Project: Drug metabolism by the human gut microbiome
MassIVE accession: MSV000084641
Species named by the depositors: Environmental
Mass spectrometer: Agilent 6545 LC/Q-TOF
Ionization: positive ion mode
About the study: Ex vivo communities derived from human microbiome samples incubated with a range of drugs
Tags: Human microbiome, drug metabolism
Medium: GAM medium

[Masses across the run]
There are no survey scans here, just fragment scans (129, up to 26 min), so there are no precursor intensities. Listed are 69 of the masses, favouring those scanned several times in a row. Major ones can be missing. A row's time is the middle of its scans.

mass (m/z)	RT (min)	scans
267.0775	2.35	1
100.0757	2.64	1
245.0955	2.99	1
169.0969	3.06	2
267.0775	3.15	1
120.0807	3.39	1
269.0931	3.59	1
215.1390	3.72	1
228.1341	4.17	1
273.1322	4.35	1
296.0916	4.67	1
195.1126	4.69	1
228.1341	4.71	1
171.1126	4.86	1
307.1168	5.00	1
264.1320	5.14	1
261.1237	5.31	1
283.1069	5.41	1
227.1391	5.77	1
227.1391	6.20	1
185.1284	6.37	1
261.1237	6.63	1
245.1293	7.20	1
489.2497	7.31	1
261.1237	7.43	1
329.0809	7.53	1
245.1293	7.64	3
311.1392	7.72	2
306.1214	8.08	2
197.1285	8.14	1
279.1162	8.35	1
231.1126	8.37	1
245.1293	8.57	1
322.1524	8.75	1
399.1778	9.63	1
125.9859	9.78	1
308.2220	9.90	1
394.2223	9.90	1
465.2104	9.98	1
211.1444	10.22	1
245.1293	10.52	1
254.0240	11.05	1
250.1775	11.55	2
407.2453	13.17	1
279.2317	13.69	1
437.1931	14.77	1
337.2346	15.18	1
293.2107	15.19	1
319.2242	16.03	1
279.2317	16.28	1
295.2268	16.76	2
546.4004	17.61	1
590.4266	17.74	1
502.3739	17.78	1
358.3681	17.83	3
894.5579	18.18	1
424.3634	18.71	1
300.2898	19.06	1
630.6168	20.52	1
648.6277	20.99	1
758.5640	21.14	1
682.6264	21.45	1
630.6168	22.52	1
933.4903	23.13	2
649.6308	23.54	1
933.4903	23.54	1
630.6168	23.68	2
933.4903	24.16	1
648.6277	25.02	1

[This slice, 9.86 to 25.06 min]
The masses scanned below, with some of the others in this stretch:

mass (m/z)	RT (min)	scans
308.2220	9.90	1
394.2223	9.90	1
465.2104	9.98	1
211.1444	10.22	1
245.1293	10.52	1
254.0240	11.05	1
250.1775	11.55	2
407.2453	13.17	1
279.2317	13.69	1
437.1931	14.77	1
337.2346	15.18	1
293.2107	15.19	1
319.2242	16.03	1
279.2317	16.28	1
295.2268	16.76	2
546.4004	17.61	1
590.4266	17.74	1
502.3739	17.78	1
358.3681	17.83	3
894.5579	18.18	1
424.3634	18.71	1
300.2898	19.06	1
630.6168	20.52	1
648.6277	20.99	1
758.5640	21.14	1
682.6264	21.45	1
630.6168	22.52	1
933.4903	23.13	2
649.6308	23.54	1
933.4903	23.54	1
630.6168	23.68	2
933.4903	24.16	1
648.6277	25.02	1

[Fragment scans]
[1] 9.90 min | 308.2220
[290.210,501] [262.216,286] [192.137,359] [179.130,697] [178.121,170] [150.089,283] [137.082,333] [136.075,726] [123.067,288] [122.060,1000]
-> Fragment formulas: 136.075 C8H10NO+, 122.060 C7H8NO+. Ion C18H30NO3+, likely [M+H]+ of C18H29NO3; structure open. Class: Pyridines and derivatives.

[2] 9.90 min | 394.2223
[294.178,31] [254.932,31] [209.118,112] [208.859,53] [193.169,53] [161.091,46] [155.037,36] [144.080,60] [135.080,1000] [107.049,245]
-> Peaks explained: 135.080 C9H11O+, 107.049 C7H7O+. Likely Bisphenol A bis(2,3-dihydroxypropyl) ether, CC(C)(c1ccc(OCC(O)CO)cc1)c1ccc(OCC(O)CO)cc1 (C21H28O6, [M+NH4]+). Class: Benzene and substituted derivatives.
Candidates for C21H28O6 [M+NH4]+, with the chance of each:
- Bisphenol A bis(2,3-dihydroxypropyl) ether, CC(C)(c1ccc(OCC(O)CO)cc1)c1ccc(OCC(O)CO)cc1: 0.82
- CC(C)(c1ccc(OCCOCO)cc1)c1ccc(OCCOCO)cc1: 0.05
- not listed: 0.13

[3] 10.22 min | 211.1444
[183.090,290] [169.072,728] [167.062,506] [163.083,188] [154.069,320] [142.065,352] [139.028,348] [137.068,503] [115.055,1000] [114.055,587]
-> Small ions: 114.055 C5H8NO2+. No confident formula. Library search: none.

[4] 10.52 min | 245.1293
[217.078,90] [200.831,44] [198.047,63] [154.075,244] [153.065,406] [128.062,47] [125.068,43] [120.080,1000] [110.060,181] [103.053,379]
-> Assigned product ions: 153.065 C7H9N2O2+, 120.080 C8H10N+. [M+H]+ of C14H16N2O2; a weak lead is cyclo(L-Phe-D-Pro), O=C1NC(Cc2ccccc2)C(=O)N2CCCC12 or something close to it. Class: Carboxylic acids and derivatives.

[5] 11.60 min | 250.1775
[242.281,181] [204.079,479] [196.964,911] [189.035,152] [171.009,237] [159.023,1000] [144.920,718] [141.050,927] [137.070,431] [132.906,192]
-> Tentative composition C13H25NNaO2+. This ion alone may not settle the call. Much of the strong signal is not assigned to this ion.

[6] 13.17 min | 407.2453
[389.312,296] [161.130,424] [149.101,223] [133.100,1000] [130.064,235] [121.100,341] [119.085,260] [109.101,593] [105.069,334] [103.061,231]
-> Small ions: 109.101 C8H13+. No confident formula. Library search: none.

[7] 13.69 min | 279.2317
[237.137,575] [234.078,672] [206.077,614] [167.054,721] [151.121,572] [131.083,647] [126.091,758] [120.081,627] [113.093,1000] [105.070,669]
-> Small ions: 105.070 C8H9+. No confident formula. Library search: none.

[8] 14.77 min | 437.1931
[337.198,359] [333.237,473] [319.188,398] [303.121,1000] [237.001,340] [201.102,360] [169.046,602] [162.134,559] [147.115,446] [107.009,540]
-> Tentative composition C24H30NaO6+. This scan alone may not settle the call.

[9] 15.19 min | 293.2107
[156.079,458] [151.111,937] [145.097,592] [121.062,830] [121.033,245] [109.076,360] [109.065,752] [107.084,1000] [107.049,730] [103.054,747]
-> Fragments: 151.111 C10H15O+, 109.065 C7H9O+, 107.049 C7H7O+, 103.054 C8H7+. Tentative composition C18H29O3+. Much of the strong signal is not assigned to this ion.

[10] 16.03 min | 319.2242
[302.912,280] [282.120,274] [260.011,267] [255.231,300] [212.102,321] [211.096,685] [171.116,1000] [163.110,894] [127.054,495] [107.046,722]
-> Tentative composition C18H32NaO3+. This ion alone may not settle the call.

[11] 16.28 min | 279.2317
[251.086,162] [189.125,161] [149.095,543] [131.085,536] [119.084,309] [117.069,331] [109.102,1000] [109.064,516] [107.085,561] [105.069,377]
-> Assigned ions: 149.095 C10H13O+, 109.102 C8H13+, 107.085 C8H11+. Composition C18H31O2+; not identified further.

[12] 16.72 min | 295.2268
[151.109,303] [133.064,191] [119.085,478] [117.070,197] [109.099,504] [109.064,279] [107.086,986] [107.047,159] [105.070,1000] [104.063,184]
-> Fragment formulas: 107.086 C8H11+, 105.070 C8H9+. Ion C18H31O3+, likely [M+H]+ of C18H30O3; structure open.

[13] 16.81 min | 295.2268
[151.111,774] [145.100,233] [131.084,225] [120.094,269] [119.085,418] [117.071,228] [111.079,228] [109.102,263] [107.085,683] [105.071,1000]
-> Fragment formulas: 151.111 C10H15O+, 145.100 C11H13+, 119.085 C9H11+, 109.102 C8H13+, 107.085 C8H11+, 105.071 C8H9+. Ion C18H31O3+, likely [M+H]+ of C18H30O3; structure open.

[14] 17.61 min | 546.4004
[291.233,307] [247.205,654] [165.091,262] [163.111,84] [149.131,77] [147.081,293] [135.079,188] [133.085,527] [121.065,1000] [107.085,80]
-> Ion C29H56NO8+, likely [M+NH4]+ of C29H52O8; structure open.
Candidates for C29H52O8 [M+NH4]+, with the chance of each:
- CCCCCCCCCc1ccc(OCCOCCOCCOCCOCCOCCOCCO)cc1: 0.20
- CCCCCCC(C)(C)c1ccc(OCCOCCOCCOCCOCCOCCOCCO)cc1: 0.17
- not listed: 0.63

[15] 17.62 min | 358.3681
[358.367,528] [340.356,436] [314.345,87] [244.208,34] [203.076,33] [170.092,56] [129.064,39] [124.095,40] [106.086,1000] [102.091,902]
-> Fragments: 340.356 C22H46NO+, 106.086 C4H12NO2+, 102.091 C5H12NO+. Composition C22H48NO2+; not identified further.
Candidates for C22H47NO2 [M+H]+, with the chance of each:
- Stearyldiethanolamine, CCCCCCCCCCCCCCCCCCN(CCO)CCO: 0.11
- not listed: 0.89

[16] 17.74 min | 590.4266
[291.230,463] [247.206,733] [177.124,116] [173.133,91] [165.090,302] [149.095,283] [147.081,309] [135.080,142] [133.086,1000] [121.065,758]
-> Ion C31H60NO9+, likely [M+NH4]+ of C31H56O9; structure open.
Candidates for C31H56O9 [M+NH4]+, with the chance of each:
- CCCCCCCCCc1ccc(OCCOCCOCCOCCOCCOCCOCCOCCO)cc1: 0.48
- CCC(C)CCC(CC)c1ccc(OCCOCCOCCOCCOCCOCCOCCOCCO)cc1: 0.04
- CCCCCCC(C)(C)c1ccc(OCCOCCOCCOCCOCCOCCOCCOCCO)cc1: 0.04
- CCCCC(CCCC)c1ccc(OCCOCCOCCOCCOCCOCCOCCOCCO)cc1: 0.03
- not listed: 0.41

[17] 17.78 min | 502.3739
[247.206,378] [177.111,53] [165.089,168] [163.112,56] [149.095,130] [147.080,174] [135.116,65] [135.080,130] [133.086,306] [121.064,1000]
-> Assigned product ions: 247.206 C17H27O+, 165.089 C10H13O2+, 147.080 C10H11O+, 121.064 C8H9O+. Tentatively CCCCCCCCCc1ccc(OCCOCCOCCOCCOCCOCCO)cc1 (C27H48O7, [M+NH4]+). Class: Phenol ethers.
Candidates for C27H48O7 [M+NH4]+, with the chance of each:
- CCCCCCCCCc1ccc(OCCOCCOCCOCCOCCOCCO)cc1: 0.64
- not listed: 0.36

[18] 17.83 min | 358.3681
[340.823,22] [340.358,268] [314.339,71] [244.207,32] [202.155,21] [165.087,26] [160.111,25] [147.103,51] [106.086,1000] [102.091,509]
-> Peaks explained: 340.358 C22H46NO+, 314.339 C20H44NO+. Composition C22H48NO2+; not identified further.

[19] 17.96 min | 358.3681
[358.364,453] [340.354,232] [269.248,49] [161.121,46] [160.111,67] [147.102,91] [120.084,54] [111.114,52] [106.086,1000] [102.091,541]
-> Fragments: 340.354 C22H46NO+, 106.086 C4H12NO2+, 102.091 C5H12NO+. Composition C22H48NO2+; not identified further.

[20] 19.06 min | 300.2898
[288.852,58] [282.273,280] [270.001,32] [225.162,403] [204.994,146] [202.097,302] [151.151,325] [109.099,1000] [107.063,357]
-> Composition C18H38NO2+; not identified further. Much of the strong signal is not assigned to this ion.

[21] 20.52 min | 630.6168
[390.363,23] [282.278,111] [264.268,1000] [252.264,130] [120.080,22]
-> Assigned ions: 282.278 C18H36NO+, 264.268 C18H34N+. The fragments point to ceramide: Cer 18:1;O2/24:1, C42H81NO3, [M+H-H2O]+. Double-bond positions are not determined.

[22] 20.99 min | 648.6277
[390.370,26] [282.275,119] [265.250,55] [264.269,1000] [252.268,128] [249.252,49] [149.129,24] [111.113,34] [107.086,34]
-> Peaks explained: 265.250 C18H33O+, 264.269 C18H34N+, 252.268 C17H34N+. Cer 18:1;O2/24:1, C42H81NO3, [M+H]+; ceramide by its class-specific fragments. Double-bond positions are not determined.

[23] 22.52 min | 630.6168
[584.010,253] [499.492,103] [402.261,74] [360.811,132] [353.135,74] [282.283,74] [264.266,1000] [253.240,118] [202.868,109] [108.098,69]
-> The fragments point to ceramide: Cer 18:1;O2/24:1, C42H81NO3, [M+H-H2O]+.

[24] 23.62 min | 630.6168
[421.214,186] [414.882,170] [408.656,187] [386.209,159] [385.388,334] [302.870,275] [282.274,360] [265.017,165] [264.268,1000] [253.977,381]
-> Fragments are those of a ceramide. Mass fits Cer 18:1;O2/24:1, C42H81NO3, as [M+H-H2O]+.

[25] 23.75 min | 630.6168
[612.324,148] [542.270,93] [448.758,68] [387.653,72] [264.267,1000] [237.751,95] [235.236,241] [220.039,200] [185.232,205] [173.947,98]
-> Cer 18:1;O2/24:1, C42H81NO3, [M+H-H2O]+; ceramide by its class-specific fragments.

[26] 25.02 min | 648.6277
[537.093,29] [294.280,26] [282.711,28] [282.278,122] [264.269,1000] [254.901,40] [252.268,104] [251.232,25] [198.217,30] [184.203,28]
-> Assigned ions: 282.278 C18H36NO+, 264.269 C18H34N+, 252.268 C17H34N+. Fragments are those of a ceramide. Mass fits Cer 18:1;O2/24:1, C42H81NO3, as [M+H]+.

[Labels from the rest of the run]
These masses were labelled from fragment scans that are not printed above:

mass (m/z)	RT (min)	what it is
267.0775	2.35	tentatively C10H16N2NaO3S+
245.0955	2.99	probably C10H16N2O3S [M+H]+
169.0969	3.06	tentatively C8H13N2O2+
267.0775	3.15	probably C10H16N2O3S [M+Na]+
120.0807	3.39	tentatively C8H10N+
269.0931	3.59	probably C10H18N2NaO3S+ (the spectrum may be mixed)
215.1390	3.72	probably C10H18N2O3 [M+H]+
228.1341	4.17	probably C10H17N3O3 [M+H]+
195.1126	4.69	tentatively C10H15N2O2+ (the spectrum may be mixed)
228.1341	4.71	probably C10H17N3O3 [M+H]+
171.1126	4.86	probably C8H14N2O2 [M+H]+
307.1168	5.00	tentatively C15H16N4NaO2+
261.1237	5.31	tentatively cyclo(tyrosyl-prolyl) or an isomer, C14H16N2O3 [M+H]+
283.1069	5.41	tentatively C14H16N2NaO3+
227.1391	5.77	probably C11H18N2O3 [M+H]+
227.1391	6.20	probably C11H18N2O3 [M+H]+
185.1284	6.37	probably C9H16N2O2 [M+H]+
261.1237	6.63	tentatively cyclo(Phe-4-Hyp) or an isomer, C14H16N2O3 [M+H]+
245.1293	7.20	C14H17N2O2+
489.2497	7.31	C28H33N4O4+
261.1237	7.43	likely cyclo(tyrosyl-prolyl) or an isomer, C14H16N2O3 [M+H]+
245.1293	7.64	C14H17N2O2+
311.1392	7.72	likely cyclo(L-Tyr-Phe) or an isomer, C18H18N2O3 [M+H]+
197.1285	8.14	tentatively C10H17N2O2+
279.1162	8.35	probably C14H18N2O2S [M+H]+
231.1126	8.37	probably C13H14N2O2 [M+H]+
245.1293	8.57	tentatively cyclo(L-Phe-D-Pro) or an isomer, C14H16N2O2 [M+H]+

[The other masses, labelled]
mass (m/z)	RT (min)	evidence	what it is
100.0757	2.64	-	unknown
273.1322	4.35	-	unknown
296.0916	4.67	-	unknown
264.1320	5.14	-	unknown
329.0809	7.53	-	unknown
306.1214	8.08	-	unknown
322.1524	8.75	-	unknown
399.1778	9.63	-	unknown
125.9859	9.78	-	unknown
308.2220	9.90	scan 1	probably C18H29NO3 [M+H]+
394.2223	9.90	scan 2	likely Bisphenol A bis(2,3-dihydroxypropyl) ether, C21H28O6 [M+NH4]+, usually a lab contaminant
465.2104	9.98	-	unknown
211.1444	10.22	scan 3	unknown
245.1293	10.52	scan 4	tentatively cyclo(L-Phe-D-Pro) or an isomer, C14H16N2O2 [M+H]+
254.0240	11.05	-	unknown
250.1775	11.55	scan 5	tentatively C13H25NNaO2+ (the spectrum may be mixed)
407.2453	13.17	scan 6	unknown
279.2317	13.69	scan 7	unknown
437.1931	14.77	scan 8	tentatively C24H30NaO6+
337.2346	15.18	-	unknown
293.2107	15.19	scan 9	tentatively C18H29O3+ (the spectrum may be mixed)
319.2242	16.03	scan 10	tentatively C18H32NaO3+
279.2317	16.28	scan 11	C18H31O2+
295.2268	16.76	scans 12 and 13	probably C18H30O3 [M+H]+
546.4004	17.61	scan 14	probably C29H52O8 [M+NH4]+
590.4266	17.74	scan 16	probably C31H56O9 [M+NH4]+
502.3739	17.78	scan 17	tentatively CCCCCCCCCc1ccc(OCCOCCOCCOCCOCCOCCO)cc1, C27H48O7 [M+NH4]+, usually a lab contaminant
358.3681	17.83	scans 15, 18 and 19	C22H48NO2+
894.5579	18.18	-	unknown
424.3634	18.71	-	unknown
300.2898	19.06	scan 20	probably C18H38NO2+ (the spectrum may be mixed)
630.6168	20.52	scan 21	Cer 18:1;O2/24:1, C42H81NO3 [M+H-H2O]+
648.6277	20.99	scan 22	Cer 18:1;O2/24:1, C42H81NO3 [M+H]+
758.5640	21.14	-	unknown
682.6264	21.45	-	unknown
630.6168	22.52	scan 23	Cer 18:1;O2/24:1, C42H81NO3 [M+H-H2O]+
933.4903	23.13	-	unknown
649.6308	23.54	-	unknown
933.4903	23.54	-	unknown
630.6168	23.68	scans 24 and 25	Cer 18:1;O2/24:1, C42H81NO3 [M+H-H2O]+
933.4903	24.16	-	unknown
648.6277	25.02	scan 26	Cer 18:1;O2/24:1, C42H81NO3 [M+H]+